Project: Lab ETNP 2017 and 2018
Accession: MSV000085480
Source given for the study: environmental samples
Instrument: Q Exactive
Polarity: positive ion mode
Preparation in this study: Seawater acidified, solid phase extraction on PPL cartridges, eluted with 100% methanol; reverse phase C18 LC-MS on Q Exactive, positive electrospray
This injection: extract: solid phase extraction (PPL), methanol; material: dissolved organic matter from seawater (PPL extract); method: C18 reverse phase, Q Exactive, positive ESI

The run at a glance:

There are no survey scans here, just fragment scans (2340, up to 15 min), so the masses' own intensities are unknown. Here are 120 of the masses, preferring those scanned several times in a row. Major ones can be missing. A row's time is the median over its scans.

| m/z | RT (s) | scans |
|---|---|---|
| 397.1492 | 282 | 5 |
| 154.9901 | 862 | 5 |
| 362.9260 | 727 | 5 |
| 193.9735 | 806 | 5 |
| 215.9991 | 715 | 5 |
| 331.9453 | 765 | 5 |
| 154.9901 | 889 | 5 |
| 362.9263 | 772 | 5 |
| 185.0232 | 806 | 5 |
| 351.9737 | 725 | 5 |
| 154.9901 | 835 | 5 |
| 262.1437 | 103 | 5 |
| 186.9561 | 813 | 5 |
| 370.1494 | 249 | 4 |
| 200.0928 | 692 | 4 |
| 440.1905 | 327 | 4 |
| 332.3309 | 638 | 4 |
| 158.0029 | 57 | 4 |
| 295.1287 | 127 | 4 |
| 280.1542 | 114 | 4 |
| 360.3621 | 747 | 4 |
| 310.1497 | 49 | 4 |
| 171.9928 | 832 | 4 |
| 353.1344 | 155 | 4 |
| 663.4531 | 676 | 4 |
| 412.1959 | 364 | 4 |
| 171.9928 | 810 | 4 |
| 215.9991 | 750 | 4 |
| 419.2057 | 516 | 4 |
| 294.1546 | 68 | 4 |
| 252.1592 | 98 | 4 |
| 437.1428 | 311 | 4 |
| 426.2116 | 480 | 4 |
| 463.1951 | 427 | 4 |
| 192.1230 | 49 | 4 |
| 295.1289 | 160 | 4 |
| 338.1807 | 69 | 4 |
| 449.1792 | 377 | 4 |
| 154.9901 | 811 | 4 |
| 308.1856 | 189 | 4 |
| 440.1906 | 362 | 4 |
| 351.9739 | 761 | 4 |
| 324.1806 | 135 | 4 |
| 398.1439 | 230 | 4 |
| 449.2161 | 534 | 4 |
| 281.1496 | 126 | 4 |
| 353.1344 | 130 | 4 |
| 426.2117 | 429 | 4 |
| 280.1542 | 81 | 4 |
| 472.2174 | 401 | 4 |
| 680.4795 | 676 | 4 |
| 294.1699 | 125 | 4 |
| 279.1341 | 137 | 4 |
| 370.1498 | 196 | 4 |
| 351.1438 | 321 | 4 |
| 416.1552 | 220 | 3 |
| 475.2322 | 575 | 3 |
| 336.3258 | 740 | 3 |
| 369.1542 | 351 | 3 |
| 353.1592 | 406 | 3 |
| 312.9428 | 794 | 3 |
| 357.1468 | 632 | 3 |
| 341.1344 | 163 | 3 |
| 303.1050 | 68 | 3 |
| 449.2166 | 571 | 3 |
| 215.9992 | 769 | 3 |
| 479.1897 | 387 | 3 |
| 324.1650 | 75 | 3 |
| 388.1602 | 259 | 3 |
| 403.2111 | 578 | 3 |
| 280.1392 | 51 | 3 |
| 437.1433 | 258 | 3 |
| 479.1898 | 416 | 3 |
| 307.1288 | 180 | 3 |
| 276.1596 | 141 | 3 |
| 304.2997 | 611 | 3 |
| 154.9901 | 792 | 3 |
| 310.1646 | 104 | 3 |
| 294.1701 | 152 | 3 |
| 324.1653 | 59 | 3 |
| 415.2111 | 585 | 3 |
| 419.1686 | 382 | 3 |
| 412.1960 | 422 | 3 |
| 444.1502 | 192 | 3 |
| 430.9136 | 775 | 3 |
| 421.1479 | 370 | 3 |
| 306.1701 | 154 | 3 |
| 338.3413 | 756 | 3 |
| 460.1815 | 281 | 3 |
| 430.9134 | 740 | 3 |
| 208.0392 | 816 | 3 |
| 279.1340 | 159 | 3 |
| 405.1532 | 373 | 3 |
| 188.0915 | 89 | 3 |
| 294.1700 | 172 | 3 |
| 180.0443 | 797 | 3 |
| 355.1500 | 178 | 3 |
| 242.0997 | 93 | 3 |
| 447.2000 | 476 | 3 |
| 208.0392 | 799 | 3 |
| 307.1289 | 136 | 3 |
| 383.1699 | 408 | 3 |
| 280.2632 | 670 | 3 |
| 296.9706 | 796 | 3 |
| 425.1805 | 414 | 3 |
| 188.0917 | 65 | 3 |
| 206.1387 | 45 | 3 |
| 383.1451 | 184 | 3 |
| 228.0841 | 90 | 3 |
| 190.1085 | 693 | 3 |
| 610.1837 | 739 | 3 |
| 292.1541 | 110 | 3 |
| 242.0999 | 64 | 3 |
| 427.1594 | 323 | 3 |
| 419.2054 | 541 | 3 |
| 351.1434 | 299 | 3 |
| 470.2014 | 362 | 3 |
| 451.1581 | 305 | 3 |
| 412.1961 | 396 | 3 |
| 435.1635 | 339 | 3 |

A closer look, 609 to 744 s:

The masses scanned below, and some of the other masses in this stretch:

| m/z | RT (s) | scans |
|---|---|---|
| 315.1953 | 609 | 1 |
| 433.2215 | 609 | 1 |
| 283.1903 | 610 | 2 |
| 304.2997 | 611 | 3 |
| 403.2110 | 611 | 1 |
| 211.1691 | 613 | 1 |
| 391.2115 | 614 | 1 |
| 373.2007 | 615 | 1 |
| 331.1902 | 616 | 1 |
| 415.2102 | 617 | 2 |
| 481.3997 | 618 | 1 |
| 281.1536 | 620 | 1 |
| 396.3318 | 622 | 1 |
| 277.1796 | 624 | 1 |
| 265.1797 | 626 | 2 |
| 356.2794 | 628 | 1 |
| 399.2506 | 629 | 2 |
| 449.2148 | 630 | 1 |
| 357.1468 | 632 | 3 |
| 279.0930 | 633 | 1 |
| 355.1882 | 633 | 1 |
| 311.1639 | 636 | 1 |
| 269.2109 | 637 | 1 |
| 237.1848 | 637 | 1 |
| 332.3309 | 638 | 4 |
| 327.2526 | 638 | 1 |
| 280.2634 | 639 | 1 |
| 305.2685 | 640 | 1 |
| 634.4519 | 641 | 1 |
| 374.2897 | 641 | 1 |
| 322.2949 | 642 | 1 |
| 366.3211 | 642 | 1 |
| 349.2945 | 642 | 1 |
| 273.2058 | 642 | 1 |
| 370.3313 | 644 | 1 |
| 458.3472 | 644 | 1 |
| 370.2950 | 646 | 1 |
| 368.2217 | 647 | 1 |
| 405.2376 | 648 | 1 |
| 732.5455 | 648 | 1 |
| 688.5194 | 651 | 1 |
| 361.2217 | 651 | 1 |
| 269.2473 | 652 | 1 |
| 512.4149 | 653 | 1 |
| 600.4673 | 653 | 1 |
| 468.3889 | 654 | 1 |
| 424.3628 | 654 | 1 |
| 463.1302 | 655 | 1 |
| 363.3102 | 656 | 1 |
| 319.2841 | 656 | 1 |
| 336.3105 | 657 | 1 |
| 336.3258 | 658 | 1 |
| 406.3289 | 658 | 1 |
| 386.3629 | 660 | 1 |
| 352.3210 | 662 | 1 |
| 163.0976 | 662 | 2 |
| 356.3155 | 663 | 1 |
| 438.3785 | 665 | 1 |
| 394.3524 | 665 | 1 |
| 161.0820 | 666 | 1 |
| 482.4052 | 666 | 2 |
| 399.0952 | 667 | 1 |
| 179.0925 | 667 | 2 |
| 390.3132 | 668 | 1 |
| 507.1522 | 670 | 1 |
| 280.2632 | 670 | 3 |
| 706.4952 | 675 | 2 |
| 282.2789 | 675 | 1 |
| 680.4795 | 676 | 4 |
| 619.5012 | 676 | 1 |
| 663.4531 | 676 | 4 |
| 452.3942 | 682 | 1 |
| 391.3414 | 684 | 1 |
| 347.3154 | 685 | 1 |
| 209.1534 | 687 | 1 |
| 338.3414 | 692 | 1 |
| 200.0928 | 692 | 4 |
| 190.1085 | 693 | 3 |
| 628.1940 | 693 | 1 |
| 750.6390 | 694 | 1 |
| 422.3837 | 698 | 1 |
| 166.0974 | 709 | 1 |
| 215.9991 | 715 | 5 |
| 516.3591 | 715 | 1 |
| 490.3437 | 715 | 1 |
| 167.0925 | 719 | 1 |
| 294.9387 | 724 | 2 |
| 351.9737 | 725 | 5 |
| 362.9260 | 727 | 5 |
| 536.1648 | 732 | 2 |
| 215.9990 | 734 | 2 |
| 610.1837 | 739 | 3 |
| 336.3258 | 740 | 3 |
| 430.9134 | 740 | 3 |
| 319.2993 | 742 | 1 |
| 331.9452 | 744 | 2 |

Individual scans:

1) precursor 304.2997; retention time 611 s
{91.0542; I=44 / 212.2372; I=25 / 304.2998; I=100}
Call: Ion formula C21H38N+; adduct and structure open. Class: Benzene and substituted derivatives.
Fragment ions:
- m/z 91.0542 C7H7+
- m/z 212.2372 C14H30N+ (C7H8 lost)
- m/z 304.2998 precursor

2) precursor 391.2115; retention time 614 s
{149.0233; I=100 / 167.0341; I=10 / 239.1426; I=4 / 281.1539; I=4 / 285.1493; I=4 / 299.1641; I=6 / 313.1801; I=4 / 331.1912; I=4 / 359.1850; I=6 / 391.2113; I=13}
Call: Ion formula C22H31O6+; adduct and structure open.
Fragment ions:
- m/z 149.0233 C8H5O3+
- m/z 167.0341 C8H7O4+
- m/z 285.1493 C18H21O3+
- m/z 299.1641 C19H23O3+ (C3H8O3 lost)
- m/z 359.1850 C21H27O5+ (CH4O lost)
- m/z 391.2113 precursor

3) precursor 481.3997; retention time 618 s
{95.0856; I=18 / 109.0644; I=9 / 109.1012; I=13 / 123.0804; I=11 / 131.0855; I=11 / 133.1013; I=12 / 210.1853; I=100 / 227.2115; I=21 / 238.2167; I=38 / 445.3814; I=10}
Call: Ion formula C28H53N2O4+; adduct and structure open. A better scan would help confirm this.
Fragment ions:
- m/z 95.0856 C7H11+
- m/z 109.0644 C7H9O+
- m/z 109.1012 C8H13+
- m/z 123.0804 C8H11O+
- m/z 131.0855 C10H11+
- m/z 133.1013 C10H13+
- m/z 210.1853 C13H24NO+
- m/z 227.2115 C13H27N2O+
- m/z 238.2167 C15H28NO+

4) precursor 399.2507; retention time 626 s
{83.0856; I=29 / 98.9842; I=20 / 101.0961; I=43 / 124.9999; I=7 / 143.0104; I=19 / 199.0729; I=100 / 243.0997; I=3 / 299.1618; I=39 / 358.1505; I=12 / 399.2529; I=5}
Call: Tri(butoxyethyl)phosphate, C18H39O7P, [M+H]+, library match (level 2). SMILES CCCCOCCOP(=O)(OCCOCCCC)OCCOCCCC. Class: Organic phosphoric acids and derivatives.
Fragment ions:
- m/z 83.0856 C6H11+
- m/z 98.9842 H4O4P+
- m/z 101.0961 C6H13O+ (*CCOCCCC)
- m/z 124.9999 C2H6O4P+
- m/z 143.0104 C2H8O5P+
- m/z 199.0729 C6H16O5P+
- m/z 243.0997 C8H20O6P+
- m/z 299.1618 C12H28O6P+ (*OP(=O)(OCCOCCCC)OCCOCCCC)
- m/z 399.2529 precursor

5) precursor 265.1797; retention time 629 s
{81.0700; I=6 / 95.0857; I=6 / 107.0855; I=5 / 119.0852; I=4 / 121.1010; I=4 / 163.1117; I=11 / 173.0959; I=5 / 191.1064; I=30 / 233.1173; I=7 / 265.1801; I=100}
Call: Ion formula C16H25O3+; adduct and structure open.
Fragment ions:
- m/z 81.0700 C6H9+
- m/z 95.0857 C7H11+
- m/z 107.0855 C8H11+
- m/z 119.0852 C9H11+
- m/z 121.1010 C9H13+
- m/z 163.1117 C11H15O+
- m/z 191.1064 C12H15O2+ (C4H10O lost)
- m/z 265.1801 precursor

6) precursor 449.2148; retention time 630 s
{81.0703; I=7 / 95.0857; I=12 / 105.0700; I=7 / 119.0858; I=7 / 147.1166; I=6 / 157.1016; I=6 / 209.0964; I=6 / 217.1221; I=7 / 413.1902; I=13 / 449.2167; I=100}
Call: Likely formula C22H34O8 ([M+Na]+, ion C22H34NaO8+). This ion alone may not settle the call.
Fragment ions:
- m/z 81.0703 C6H9+
- m/z 95.0857 C7H11+
- m/z 105.0700 C8H9+
- m/z 119.0858 C9H11+
- m/z 147.1166 C11H15+
- m/z 157.1016 C12H13+
- m/z 209.0964 C15H13O+
- m/z 217.1221 C14H17O2+
- m/z 449.2167 precursor

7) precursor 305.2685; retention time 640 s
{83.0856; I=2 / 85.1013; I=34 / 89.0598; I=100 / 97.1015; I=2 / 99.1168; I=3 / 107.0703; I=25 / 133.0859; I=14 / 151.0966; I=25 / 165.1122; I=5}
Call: Ion formula C17H37O4+; adduct and structure open. Class: Organooxygen compounds.
Fragment ions:
- m/z 85.1013 C6H13+
- m/z 107.0703 C4H11O3+
- m/z 151.0966 C6H15O4+
- m/z 165.1122 C7H17O4+

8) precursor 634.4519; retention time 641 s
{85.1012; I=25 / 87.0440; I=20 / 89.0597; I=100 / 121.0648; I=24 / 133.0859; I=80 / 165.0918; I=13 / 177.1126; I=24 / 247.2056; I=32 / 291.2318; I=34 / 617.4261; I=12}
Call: Neutral formula C33H60O10 ([M+NH4]+); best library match Nonoxynol-9, SMILES CCCCCCCCCc1ccc(OCCOCCOCCOCCOCCOCCOCCOCCOCCO)cc1.
Fragment ions:
- m/z 85.1012 C6H13+ (*CCCCCC)
- m/z 87.0440 C4H7O2+
- m/z 89.0597 C4H9O2+ (*CCOCCO)
- m/z 121.0648 C8H9O+
- m/z 133.0859 C6H13O3+ (*CCOCCOCCO)
- m/z 165.0918 C10H13O2+
- m/z 177.1126 C8H17O4+ (*CCOCCOCCOCCO)
- m/z 247.2056 C17H27O+ (*CCOc1ccc(CCCCCCCCC)cc1)
- m/z 291.2318 C19H31O2+ (*CCOCCOc1ccc(CCCCCCCCC)cc1)
- m/z 617.4261 C33H61O10+ (NH3 lost)

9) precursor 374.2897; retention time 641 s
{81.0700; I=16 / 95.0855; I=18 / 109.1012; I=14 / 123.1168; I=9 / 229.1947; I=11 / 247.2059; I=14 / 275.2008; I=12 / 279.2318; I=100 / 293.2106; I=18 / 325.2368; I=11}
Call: Ion formula C20H40NO5+; adduct and structure open.
Fragment ions:
- m/z 81.0700 C6H9+
- m/z 95.0855 C7H11+
- m/z 109.1012 C8H13+
- m/z 123.1168 C9H15+
- m/z 229.1947 C17H25+
- m/z 247.2059 C17H27O+
- m/z 275.2008 C18H27O2+
- m/z 279.2318 C18H31O2+
- m/z 293.2106 C18H29O3+
- m/z 325.2368 C19H33O4+

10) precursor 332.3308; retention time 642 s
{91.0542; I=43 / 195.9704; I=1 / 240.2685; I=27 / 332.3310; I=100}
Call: Ion formula C23H42N+; adduct and structure open. Class: Benzene and substituted derivatives.
Fragment ions:
- m/z 91.0542 C7H7+
- m/z 240.2685 C16H34N+ (C7H8 lost)
- m/z 332.3310 precursor

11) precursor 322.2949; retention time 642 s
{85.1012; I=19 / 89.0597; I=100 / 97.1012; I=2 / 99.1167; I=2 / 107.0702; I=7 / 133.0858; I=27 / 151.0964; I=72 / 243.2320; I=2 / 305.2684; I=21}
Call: [M+NH4]+ of C17H36O4; a weak lead is 2-[2-(2-undecoxyethoxy)ethoxy]ethanol, CCCCCCCCCCCOCCOCCOCCO or something close to it. Class: Organooxygen compounds.
Fragment ions:
- m/z 85.1012 C6H13+
- m/z 107.0702 C4H11O3+
- m/z 151.0964 C6H15O4+
- m/z 305.2684 C17H37O4+ (NH3 lost)

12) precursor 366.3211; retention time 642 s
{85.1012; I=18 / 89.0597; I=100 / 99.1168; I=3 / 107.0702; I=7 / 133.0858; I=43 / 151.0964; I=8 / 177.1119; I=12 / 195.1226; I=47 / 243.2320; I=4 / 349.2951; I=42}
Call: Likely formula C19H40O5 ([M+NH4]+, ion C19H44NO5+). Class: Organooxygen compounds.
Fragment ions:
- m/z 85.1012 C6H13+
- m/z 107.0702 C4H11O3+
- m/z 151.0964 C6H15O4+
- m/z 195.1226 C8H19O5+
- m/z 349.2951 C19H41O5+ (NH3 lost)
Candidates for C19H40O5 [M+NH4]+, with the chance of each:
- 2-[2-[2-(2-undecoxyethoxy)ethoxy]ethoxy]ethanol, CCCCCCCCCCCOCCOCCOCCOCCO: 49%
- something else: 51%

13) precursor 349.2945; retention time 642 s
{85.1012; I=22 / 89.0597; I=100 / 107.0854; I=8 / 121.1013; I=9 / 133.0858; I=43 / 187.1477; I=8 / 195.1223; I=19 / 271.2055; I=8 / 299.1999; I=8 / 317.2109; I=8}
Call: Appears at about the same time as scan 12, and the two masses fit one molecule, C19H40O5, as [M+NH4]+ there and [M+H]+ here. [M+H]+ of C19H40O5; a weak lead is 2-[2-[2-(2-undecoxyethoxy)ethoxy]ethoxy]ethanol, CCCCCCCCCCCOCCOCCOCCOCCO or something close to it. Class: Organooxygen compounds.
Fragment ions:
- m/z 85.1012 C6H13+
- m/z 107.0854 C8H11+
- m/z 121.1013 C9H13+
- m/z 187.1477 C14H19+
- m/z 195.1223 C8H19O5+

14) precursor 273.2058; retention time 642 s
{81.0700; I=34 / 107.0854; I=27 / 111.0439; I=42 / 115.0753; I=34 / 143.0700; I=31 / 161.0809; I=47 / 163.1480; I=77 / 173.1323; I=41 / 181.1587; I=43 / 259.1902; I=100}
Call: Likely formula C15H28O4 ([M+H]+, ion C15H29O4+).
Fragment ions:
- m/z 81.0700 C6H9+
- m/z 107.0854 C8H11+
- m/z 111.0439 C6H7O2+
- m/z 115.0753 C6H11O2+
- m/z 143.0700 C7H11O3+
- m/z 161.0809 C7H13O4+
- m/z 163.1480 C12H19+
- m/z 173.1323 C13H17+
- m/z 181.1587 C12H21O+ (C3H8O3 lost)
- m/z 259.1902 C14H27O4+ (CH2 lost)
Candidates for C15H28O4 [M+H]+, with the chance of each:
- Dimethyl brassylate, COC(=O)CCCCCCCCCCCC(=O)OC: 15%
- something else: 85%

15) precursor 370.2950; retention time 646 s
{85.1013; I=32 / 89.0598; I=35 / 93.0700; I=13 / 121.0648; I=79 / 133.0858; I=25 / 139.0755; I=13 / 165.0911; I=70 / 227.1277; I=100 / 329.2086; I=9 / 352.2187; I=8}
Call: Likely formula C21H36O4 ([M+NH4]+, ion C21H40NO4+). Class: Phenol ethers.
Fragment ions:
- m/z 85.1013 C6H13+
- m/z 93.0700 C7H9+
- m/z 121.0648 C8H9O+
- m/z 139.0755 C8H11O2+
- m/z 165.0911 C10H13O2+
- m/z 227.1277 C12H19O4+
Candidates for C21H36O4 [M+NH4]+, with the chance of each:
- CCCCCCC(C)(C)c1ccc(OCCOCCOCCO)cc1: 29%
- something else: 71%

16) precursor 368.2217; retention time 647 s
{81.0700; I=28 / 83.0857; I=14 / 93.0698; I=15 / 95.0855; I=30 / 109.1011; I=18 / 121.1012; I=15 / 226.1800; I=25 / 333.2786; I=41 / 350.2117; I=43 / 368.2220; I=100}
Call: Ion formula C23H30NO3+; adduct and structure open.
Fragment ions:
- m/z 81.0700 C6H9+
- m/z 83.0857 C6H11+
- m/z 93.0698 C7H9+
- m/z 95.0855 C7H11+
- m/z 109.1011 C8H13+
- m/z 121.1012 C9H13+
- m/z 226.1800 C13H24NO2+
- m/z 350.2117 C23H28NO2+ (H2O lost)
- m/z 368.2220 precursor

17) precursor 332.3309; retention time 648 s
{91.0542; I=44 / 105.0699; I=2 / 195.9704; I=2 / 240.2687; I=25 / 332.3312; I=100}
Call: Benzyl-dimethyl-tetradecylammonium, CCCCCCCCCCCCCC[N+](C)(C)Cc1ccccc1 or a close isomer (C23H42N, [M]+). Class: Benzene and substituted derivatives.
Fragment ions:
- m/z 91.0542 C7H7+
- m/z 105.0699 C8H9+
- m/z 240.2687 C16H34N+ (C7H8 lost)
- m/z 332.3312 precursor

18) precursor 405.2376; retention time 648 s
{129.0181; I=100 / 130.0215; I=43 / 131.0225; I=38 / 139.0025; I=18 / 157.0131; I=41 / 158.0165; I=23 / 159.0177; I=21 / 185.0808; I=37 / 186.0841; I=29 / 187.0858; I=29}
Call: Fragments with one fitting formula: 157.0131 C6H5O5+, 129.0181 C5H5O4+.

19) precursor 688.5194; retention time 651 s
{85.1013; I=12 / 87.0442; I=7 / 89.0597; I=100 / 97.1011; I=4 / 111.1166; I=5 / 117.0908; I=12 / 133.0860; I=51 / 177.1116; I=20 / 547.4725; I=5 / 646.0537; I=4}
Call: Likely formula C34H70O12 ([M+NH4]+, ion C34H74NO12+). Class: Organooxygen compounds.
Fragment ions:
- m/z 85.1013 C6H13+
- m/z 87.0442 C4H7O2+
- m/z 89.0597 C4H9O2+
- m/z 97.1011 C7H13+
- m/z 111.1166 C8H15+
- m/z 117.0908 C6H13O2+
- m/z 133.0860 C6H13O3+
- m/z 177.1116 C8H17O4+
Candidates for C34H70O12 [M+NH4]+, with the chance of each:
- CCCCCCCCCCCCOCCOCCOCCOCCOCCOCCOCCOCCOCCOCCOCCO: 46%
- CCCCCCCCCCOCC(C)OCC(C)OCCOCCOCCOCCOCCOCCOCCOCCOCCO (in silico): 6%
- something else: 48%

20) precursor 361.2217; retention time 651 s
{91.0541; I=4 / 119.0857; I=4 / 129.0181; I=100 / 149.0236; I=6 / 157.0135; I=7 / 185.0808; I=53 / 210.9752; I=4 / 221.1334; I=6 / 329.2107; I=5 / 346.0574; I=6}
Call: Tributyl citrate, CCCCOC(=O)CC(O)(CC(=O)OCCCC)C(=O)OCCCC or a close isomer (C18H32O7, [M+H]+). Class: Carboxylic acids and derivatives.
Fragment ions:
- m/z 91.0541 C7H7+
- m/z 119.0857 C9H11+
- m/z 129.0181 C5H5O4+
- m/z 149.0236 C8H5O3+
- m/z 157.0135 C6H5O5+
- m/z 185.0808 C9H13O4+
Candidates for C18H32O7 [M+H]+, with the chance of each:
- Tributyl citrate, CCCCOC(=O)CC(O)(CC(=O)OCCCC)C(=O)OCCCC: 28%
- tris(2-methylpropyl) 2-hydroxypropane-1,2,3-tricarboxylate, CC(C)COC(=O)CC(O)(CC(=O)OCC(C)C)C(=O)OCC(C)C: 4%
- something else: 68%

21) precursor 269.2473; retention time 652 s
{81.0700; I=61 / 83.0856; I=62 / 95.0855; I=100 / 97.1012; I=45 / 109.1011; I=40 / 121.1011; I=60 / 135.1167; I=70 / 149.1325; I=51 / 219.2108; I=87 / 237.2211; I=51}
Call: Ion formula C17H33O2+; adduct and structure open. Class: Fatty Acyls.
Fragment ions:
- m/z 81.0700 C6H9+
- m/z 83.0856 C6H11+
- m/z 95.0855 C7H11+
- m/z 97.1012 C7H13+
- m/z 109.1011 C8H13+
- m/z 121.1011 C9H13+
- m/z 135.1167 C10H15+
- m/z 219.2108 C16H27+
- m/z 237.2211 C16H29O+ (CH4O lost)
Candidates for C17H34O3 [M+H-H2O]+, with the chance of each:
- methyl 7-hydroxyhexadecanoate, CCCCCCCCCC(O)CCCCCC(=O)OC: 7%
- methyl 10-hydroxyhexadecanoate, CCCCCCC(O)CCCCCCCCC(=O)OC: 7%
- methyl 8-hydroxyhexadecanoate, CCCCCCCCC(O)CCCCCCC(=O)OC: 6%
- methyl 6-hydroxyhexadecanoate, CCCCCCCCCCC(O)CCCCC(=O)OC: 5%
- methyl 9-hydroxyhexadecanoate, CCCCCCCC(O)CCCCCCCC(=O)OC: 3%
- something else: 72%

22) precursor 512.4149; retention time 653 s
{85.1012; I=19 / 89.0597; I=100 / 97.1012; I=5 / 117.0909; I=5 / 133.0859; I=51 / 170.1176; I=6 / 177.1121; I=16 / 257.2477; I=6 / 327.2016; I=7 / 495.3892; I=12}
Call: Ion formula C26H58NO8+; adduct and structure open. Class: Organooxygen compounds.
Fragment ions:
- m/z 85.1012 C6H13+
- m/z 89.0597 C4H9O2+
- m/z 97.1012 C7H13+
- m/z 117.0909 C6H13O2+
- m/z 133.0859 C6H13O3+
- m/z 170.1176 C9H16NO2+
- m/z 177.1121 C8H17O4+
- m/z 257.2477 C16H33O2+
- m/z 327.2016 C14H31O8+
- m/z 495.3892 C26H55O8+ (NH3 lost)

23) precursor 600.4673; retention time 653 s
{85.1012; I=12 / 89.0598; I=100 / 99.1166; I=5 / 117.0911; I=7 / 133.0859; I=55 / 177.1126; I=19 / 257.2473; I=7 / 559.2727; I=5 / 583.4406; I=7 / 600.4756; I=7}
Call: Likely formula C30H62O10 ([M+NH4]+, ion C30H66NO10+). Class: Organooxygen compounds.
Fragment ions:
- m/z 85.1012 C6H13+
- m/z 89.0598 C4H9O2+
- m/z 99.1166 C7H15+
- m/z 117.0911 C6H13O2+
- m/z 133.0859 C6H13O3+
- m/z 177.1126 C8H17O4+
- m/z 257.2473 C16H33O2+
- m/z 583.4406 C30H63O10+ (NH3 lost)
Candidates for C30H62O10 [M+NH4]+, with the chance of each:
- CCCCCCCCCCOCC(C)OCC(C)OCCOCCOCCOCCOCCOCCOCCO: 51%
- Polidocanol, CCCCCCCCCCCCOCCOCCOCCOCCOCCOCCOCCOCCOCCO: 3%
- something else: 46%

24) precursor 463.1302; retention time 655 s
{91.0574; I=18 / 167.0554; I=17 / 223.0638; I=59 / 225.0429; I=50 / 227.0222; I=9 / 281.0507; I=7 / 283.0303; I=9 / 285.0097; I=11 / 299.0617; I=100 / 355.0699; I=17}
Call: Likely siloxane background ion.

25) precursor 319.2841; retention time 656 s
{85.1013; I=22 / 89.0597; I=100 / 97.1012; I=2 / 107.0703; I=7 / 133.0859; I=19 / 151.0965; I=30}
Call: Tentative: Triethylene Glycol Monododecyl Ether (C18H38O4, [M+H]+), C(CCCCC)CCCCCCOCCOCCOCCO, or a close isomer. Chain, branch and double-bond positions are not determined.
Fragment ions:
- m/z 85.1013 C6H13+
- m/z 97.1012 C7H13+
- m/z 107.0703 C4H11O3+
- m/z 151.0965 C6H15O4+

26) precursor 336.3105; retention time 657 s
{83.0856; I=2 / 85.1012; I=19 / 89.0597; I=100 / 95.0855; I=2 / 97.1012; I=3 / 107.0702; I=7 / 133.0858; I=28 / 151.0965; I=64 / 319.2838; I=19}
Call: Appears at about the same time as scan 25, and the two masses fit one molecule, C18H38O4, as [M+H]+ there and [M+NH4]+ here. Likely Triethylene Glycol Monododecyl Ether, CCCCCCCCCCCCOCCOCCOCCO or a close isomer (C18H38O4, [M+NH4]+). Class: Organooxygen compounds.
Fragment ions:
- m/z 85.1012 C6H13+
- m/z 107.0702 C4H11O3+
- m/z 151.0965 C6H15O4+
- m/z 319.2838 C18H39O4+ (NH3 lost)

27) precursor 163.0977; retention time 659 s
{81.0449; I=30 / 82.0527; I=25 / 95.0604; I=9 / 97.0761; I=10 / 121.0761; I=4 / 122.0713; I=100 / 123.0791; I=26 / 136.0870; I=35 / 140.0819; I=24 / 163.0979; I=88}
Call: Ion formula C8H11N4+; adduct and structure open.
Fragment ions:
- m/z 81.0449 C4H5N2+ (C4H6N2 lost)
- m/z 95.0604 C5H7N2+ (C3H4N2 lost)
- m/z 97.0761 C5H9N2+ (C3H2N2 lost)
- m/z 121.0761 C7H9N2+ (CH2N2 lost)
- m/z 122.0713 C6H8N3+ (C2H3N lost)
- m/z 123.0791 C6H9N3+•
- m/z 136.0870 C7H10N3+ (HCN lost)
- m/z 163.0979 precursor

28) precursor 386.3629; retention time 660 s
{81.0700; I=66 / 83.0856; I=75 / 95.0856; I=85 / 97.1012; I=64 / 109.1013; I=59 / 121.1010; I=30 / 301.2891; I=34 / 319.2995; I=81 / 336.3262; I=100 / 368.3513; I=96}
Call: Likely formula C23H47NO3 ([M+H]+, ion C23H48NO3+).
Fragment ions:
- m/z 81.0700 C6H9+
- m/z 83.0856 C6H11+
- m/z 95.0856 C7H11+
- m/z 97.1012 C7H13+
- m/z 109.1013 C8H13+
- m/z 121.1010 C9H13+
- m/z 301.2891 C22H37+
- m/z 319.2995 C22H39O+
- m/z 336.3262 C22H42NO+
- m/z 368.3513 C23H46NO2+ (H2O lost)

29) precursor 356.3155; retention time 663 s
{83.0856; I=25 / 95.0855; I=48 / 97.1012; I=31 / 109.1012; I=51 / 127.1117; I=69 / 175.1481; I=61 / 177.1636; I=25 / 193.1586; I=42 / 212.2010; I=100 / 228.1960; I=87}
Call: Ion formula C21H42NO3+; adduct and structure open.
Fragment ions:
- m/z 83.0856 C6H11+
- m/z 95.0855 C7H11+
- m/z 97.1012 C7H13+
- m/z 109.1012 C8H13+
- m/z 127.1117 C8H15O+
- m/z 175.1481 C13H19+
- m/z 177.1636 C13H21+
- m/z 193.1586 C13H21O+
- m/z 212.2010 C13H26NO+
- m/z 228.1960 C13H26NO2+

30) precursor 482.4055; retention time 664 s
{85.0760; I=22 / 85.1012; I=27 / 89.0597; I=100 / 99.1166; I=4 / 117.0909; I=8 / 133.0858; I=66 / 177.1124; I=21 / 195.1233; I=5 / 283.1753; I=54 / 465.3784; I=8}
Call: Likely formula C25H52O7 ([M+NH4]+, ion C25H56NO7+). Class: Organooxygen compounds.
Fragment ions:
- m/z 85.1012 C6H13+
- m/z 99.1166 C7H15+
- m/z 117.0909 C6H13O2+
- m/z 195.1233 C8H19O5+
- m/z 283.1753 C12H27O7+
- m/z 465.3784 C25H53O7+ (NH3 lost)

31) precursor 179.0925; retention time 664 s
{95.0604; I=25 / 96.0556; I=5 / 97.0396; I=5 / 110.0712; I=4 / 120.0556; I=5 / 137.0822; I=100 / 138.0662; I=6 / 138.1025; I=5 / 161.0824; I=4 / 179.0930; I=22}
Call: Ion formula C8H11N4O+; adduct and structure open.
Fragment ions:
- m/z 95.0604 C5H7N2+ (C3H4N2O lost)
- m/z 96.0556 C4H6N3+ (C4H5NO lost)
- m/z 97.0396 C4H5N2O+ (C4H6N2 lost)
- m/z 110.0712 C5H8N3+ (C3H3NO lost)
- m/z 120.0556 C6H6N3+ (C2H5NO lost)
- m/z 137.0822 C6H9N4+ (C2H2O lost)
- m/z 138.0662 C6H8N3O+ (C2H3N lost)
- m/z 179.0930 precursor

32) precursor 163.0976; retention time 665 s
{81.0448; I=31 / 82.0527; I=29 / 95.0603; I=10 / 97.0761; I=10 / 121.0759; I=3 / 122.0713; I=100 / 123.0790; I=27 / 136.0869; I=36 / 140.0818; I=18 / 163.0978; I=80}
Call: Ion formula C8H11N4+; adduct and structure open.
Fragment ions:
- m/z 81.0448 C4H5N2+ (C4H6N2 lost)
- m/z 95.0603 C5H7N2+ (C3H4N2 lost)
- m/z 97.0761 C5H9N2+ (C3H2N2 lost)
- m/z 122.0713 C6H8N3+ (C2H3N lost)
- m/z 123.0790 C6H9N3+•
- m/z 136.0869 C7H10N3+ (HCN lost)
- m/z 163.0978 precursor

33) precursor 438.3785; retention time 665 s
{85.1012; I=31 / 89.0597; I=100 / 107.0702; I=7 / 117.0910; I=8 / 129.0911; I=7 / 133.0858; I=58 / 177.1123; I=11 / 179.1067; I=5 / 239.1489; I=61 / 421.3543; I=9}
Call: Likely formula C23H48O6 ([M+NH4]+, ion C23H52NO6+). Class: Organooxygen compounds.
Fragment ions:
- m/z 85.1012 C6H13+
- m/z 107.0702 C4H11O3+
- m/z 117.0910 C6H13O2+
- m/z 129.0911 C7H13O2+
- m/z 179.1067 C11H15O2+
- m/z 239.1489 C10H23O6+

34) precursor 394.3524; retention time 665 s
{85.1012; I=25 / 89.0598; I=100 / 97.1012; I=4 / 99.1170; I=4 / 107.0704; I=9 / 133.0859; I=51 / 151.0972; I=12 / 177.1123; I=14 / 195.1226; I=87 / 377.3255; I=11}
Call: Likely formula C21H44O5 ([M+NH4]+, ion C21H48NO5+). Class: Organooxygen compounds.
Fragment ions:
- m/z 85.1012 C6H13+
- m/z 107.0704 C4H11O3+
- m/z 151.0972 C6H15O4+
- m/z 195.1226 C8H19O5+
- m/z 377.3255 C21H45O5+ (NH3 lost)
Candidates for C21H44O5 [M+NH4]+, with the chance of each:
- 2-[2-[2-(2-tridecoxyethoxy)ethoxy]ethoxy]ethanol, CCCCCCCCCCCCCOCCOCCOCCOCCO: 13%
- 2-[2-[2-(2-tridecan-7-yloxyethoxy)ethoxy]ethoxy]ethanol, CCCCCCC(CCCCCC)OCCOCCOCCOCCO: 6%
- CCCCCCCCCCCC(C)OCCOCCOCCOCCO (in silico): 4%
- something else: 77%

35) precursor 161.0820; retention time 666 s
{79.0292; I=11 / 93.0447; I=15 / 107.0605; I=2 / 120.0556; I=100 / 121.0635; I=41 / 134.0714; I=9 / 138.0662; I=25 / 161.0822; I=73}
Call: Ion formula C8H9N4+; adduct and structure open.
Fragment ions:
- m/z 79.0292 C4H3N2+ (C4H6N2 lost)
- m/z 93.0447 C5H5N2+ (C3H4N2 lost)
- m/z 120.0556 C6H6N3+ (C2H3N lost)
- m/z 121.0635 C6H7N3+•
- m/z 134.0714 C7H8N3+ (HCN lost)
- m/z 161.0822 precursor

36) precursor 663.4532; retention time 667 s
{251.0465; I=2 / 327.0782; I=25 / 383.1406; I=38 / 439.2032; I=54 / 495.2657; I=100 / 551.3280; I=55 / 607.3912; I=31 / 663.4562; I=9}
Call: C42H63O4P, seen as [M+H]+. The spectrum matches Tris(2,4-di-tert-butylphenyl)phosphate, c1(C(C)(C)C)cc(C(C)(C)C)ccc1OP(=O)(Oc1ccc(C(C)(C)C)cc1C(C)(C)C)Oc1ccc(C(C)(C)C)cc1C(C)(C)C (MSI level 2).
Fragment ions:
- m/z 383.1406 C22H24O4P+
- m/z 439.2032 C26H32O4P+
- m/z 495.2657 C30H40O4P+
- m/z 551.3280 C34H48O4P+
- m/z 607.3912 C38H56O4P+ (C4H8 lost)
- m/z 663.4562 precursor

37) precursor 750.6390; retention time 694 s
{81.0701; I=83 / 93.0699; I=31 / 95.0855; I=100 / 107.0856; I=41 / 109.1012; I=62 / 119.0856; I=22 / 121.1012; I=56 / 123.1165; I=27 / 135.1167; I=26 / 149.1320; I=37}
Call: Candidate ion formulas, none certain: C49H84NO4+ 0.86. Top candidate: [M+NH4]+ of C49H80O4. Under C49H84NO4+: peaks explained: 149.1320 C11H17+, 135.1167 C10H15+, 123.1165 C9H15+, 121.1012 C9H13+, 119.0856 C9H11+, 109.1012 C8H13+, 107.0856 C8H11+, 95.0855 C7H11+, 93.0699 C7H9+, 81.0701 C6H9+.

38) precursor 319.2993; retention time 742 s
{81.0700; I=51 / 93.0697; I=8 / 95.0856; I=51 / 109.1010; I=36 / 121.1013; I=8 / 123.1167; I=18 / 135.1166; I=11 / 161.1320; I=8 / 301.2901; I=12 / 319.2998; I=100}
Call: Likely formula C22H40O2 ([M+H-H2O]+, ion C22H39O+).
Fragment ions:
- m/z 81.0700 C6H9+
- m/z 93.0697 C7H9+
- m/z 95.0856 C7H11+
- m/z 109.1010 C8H13+
- m/z 121.1013 C9H13+
- m/z 123.1167 C9H15+
- m/z 135.1166 C10H15+
- m/z 161.1320 C12H17+
- m/z 319.2998 precursor

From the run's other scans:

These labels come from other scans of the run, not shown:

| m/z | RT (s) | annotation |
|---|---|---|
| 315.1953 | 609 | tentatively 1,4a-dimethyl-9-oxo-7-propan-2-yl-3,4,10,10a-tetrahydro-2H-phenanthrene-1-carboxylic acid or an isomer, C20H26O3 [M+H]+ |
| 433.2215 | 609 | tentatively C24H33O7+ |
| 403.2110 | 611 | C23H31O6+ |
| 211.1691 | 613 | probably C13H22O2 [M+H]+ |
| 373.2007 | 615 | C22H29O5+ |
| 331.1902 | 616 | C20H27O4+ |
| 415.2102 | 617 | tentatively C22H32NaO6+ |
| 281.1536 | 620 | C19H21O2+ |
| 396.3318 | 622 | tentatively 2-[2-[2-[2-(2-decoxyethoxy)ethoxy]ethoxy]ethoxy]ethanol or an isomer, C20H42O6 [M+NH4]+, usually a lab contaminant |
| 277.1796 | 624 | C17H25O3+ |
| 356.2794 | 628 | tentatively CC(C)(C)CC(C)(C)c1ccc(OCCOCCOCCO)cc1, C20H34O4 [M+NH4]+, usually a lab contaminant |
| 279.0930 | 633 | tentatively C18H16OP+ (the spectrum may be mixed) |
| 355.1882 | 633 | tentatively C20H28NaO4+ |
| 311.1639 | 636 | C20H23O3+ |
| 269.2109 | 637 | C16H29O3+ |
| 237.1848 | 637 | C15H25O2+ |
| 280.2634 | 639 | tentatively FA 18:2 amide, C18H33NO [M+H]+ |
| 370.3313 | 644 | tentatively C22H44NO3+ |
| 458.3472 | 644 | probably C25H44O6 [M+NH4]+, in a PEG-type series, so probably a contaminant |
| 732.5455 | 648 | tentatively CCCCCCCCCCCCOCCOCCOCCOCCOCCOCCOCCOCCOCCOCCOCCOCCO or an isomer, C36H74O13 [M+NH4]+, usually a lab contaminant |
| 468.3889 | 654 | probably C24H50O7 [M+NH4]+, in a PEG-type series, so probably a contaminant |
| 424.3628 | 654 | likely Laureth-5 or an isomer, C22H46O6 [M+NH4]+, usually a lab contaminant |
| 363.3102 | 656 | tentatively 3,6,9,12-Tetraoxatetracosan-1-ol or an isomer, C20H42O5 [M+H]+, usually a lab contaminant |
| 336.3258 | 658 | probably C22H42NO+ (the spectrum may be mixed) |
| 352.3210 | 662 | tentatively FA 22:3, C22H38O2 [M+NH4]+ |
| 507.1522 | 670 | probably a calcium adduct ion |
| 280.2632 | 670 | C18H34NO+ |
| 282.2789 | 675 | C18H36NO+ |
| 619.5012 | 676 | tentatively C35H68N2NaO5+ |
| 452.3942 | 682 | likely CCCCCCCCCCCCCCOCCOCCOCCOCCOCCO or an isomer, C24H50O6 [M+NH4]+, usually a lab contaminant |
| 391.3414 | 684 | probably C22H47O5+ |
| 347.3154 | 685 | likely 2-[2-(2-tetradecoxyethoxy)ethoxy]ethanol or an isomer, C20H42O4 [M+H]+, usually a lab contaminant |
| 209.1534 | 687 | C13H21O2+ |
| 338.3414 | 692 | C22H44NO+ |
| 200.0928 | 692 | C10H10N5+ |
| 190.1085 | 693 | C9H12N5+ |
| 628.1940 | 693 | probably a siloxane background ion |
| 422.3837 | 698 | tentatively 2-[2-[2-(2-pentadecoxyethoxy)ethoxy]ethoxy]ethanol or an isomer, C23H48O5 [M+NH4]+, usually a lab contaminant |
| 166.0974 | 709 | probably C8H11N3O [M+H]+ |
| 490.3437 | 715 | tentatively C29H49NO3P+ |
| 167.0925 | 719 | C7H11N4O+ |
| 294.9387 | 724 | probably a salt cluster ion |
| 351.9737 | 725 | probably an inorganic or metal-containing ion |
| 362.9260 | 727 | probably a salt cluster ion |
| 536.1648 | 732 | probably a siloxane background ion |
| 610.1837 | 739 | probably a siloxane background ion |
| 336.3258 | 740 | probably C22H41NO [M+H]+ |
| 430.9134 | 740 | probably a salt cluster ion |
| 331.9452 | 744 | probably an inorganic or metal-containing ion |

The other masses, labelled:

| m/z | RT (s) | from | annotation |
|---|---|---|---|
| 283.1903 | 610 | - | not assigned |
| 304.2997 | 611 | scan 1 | C21H38N+ |
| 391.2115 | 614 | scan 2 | C22H31O6+ |
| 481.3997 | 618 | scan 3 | probably C28H53N2O4+ |
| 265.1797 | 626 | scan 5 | C16H25O3+ |
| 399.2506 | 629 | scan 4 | putatively Tri(butoxyethyl)phosphate, C18H39O7P [M+H]+, usually a lab contaminant |
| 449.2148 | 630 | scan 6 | probably C22H34O8 [M+Na]+ |
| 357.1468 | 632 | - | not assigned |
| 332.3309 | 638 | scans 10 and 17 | Benzyl-dimethyl-tetradecylammonium or an isomer, C23H42N [M]+, usually a lab contaminant |
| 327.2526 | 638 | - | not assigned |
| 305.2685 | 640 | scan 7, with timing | probably [M+H]+ of the molecule that gives 322.2949 (tentatively 2-[2-(2-undecoxyethoxy)ethoxy]ethanol or an isomer), usually a lab contaminant |
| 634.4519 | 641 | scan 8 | putatively Nonoxynol-9, C33H60O10 [M+NH4]+, usually a lab contaminant |
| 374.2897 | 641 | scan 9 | C20H40NO5+ |
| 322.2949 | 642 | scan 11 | tentatively 2-[2-(2-undecoxyethoxy)ethoxy]ethanol or an isomer, C17H36O4 [M+NH4]+, usually a lab contaminant |
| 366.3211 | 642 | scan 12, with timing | probably [M+NH4]+ of the molecule that gives 349.2945 (C19H40O5), usually a lab contaminant |
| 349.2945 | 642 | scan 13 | tentatively 2-[2-[2-(2-undecoxyethoxy)ethoxy]ethoxy]ethanol or an isomer, C19H40O5 [M+H]+, usually a lab contaminant |
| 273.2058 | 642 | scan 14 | probably C15H28O4 [M+H]+ |
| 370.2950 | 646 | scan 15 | probably C21H36O4 [M+NH4]+, in a PEG-type series, so probably a contaminant |
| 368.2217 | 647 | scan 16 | C23H30NO3+ |
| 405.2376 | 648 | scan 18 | not assigned |
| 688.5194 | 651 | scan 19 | probably C34H70O12 [M+NH4]+, in a PEG-type series, so probably a contaminant |
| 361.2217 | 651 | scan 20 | Tributyl citrate or an isomer, C18H32O7 [M+H]+, usually a lab contaminant |
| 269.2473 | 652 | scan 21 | C17H33O2+ |
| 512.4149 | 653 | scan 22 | C26H58NO8+, in a PEG-type series, so probably a contaminant |
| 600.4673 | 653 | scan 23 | probably C30H62O10 [M+NH4]+, in a PEG-type series, so probably a contaminant |
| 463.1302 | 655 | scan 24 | probably a siloxane background ion |
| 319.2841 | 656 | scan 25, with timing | probably [M+H]+ of the molecule that gives 336.3105 (likely Triethylene Glycol Monododecyl Ether or an isomer), usually a lab contaminant |
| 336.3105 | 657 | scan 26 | likely Triethylene Glycol Monododecyl Ether or an isomer, C18H38O4 [M+NH4]+, usually a lab contaminant |
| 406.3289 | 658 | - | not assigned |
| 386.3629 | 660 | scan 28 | probably C23H47NO3 [M+H]+ |
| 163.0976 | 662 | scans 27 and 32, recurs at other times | C8H11N4+ (perhaps background, or a peak's tail) |
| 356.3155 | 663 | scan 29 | C21H42NO3+ |
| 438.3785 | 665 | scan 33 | probably C23H48O6 [M+NH4]+, in a PEG-type series, so probably a contaminant |
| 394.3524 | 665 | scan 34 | probably C21H44O5 [M+NH4]+, in a PEG-type series, so probably a contaminant |
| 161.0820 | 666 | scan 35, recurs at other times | C8H9N4+ (perhaps background, or a peak's tail) |
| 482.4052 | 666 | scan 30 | probably C25H52O7 [M+NH4]+, in a PEG-type series, so probably a contaminant |
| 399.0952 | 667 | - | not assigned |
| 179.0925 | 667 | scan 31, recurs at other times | C8H11N4O+ (perhaps background, or a peak's tail) |
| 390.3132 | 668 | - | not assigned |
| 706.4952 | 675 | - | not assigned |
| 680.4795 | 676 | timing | probably [M+NH4]+ of the molecule that gives 663.4531 (putatively Tris(2,4-di-tert-butylphenyl)phosphate), usually a lab contaminant |
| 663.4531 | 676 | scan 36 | putatively Tris(2,4-di-tert-butylphenyl)phosphate, C42H63O4P [M+H]+, usually a lab contaminant |
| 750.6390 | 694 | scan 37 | not assigned |
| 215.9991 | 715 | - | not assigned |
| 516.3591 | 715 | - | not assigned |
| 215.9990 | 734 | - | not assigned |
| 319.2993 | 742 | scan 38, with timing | probably [M+H-NH3]+ of the molecule that gives 336.3258 (C22H41NO) |

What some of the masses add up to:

- At 642 s, 2 masses probably come from one molecule, tentatively 2-[2-(2-undecoxyethoxy)ethoxy]ethanol or an isomer (C17H36O4), usually a lab contaminant: 322.2949 [M+NH4]+ and 305.2685 [M+H]+.
- At 642 s, 2 masses probably come from one molecule, tentatively 2-[2-[2-(2-undecoxyethoxy)ethoxy]ethoxy]ethanol or an isomer (C19H40O5), usually a lab contaminant: 349.2945 [M+H]+ and 366.3211 [M+NH4]+.
- At 657 s, 2 masses probably come from one molecule, likely Triethylene Glycol Monododecyl Ether or an isomer (C18H38O4), usually a lab contaminant: 336.3105 [M+NH4]+ and 319.2841 [M+H]+.
- At 676 s, 2 masses probably come from one molecule, putatively Tris(2,4-di-tert-butylphenyl)phosphate (C42H63O4P), usually a lab contaminant: 663.4531 [M+H]+ and 680.4795 [M+NH4]+.
- At 740 s, 2 masses probably come from one molecule, C22H41NO: 336.3258 [M+H]+ and 319.2993 [M+H-NH3]+.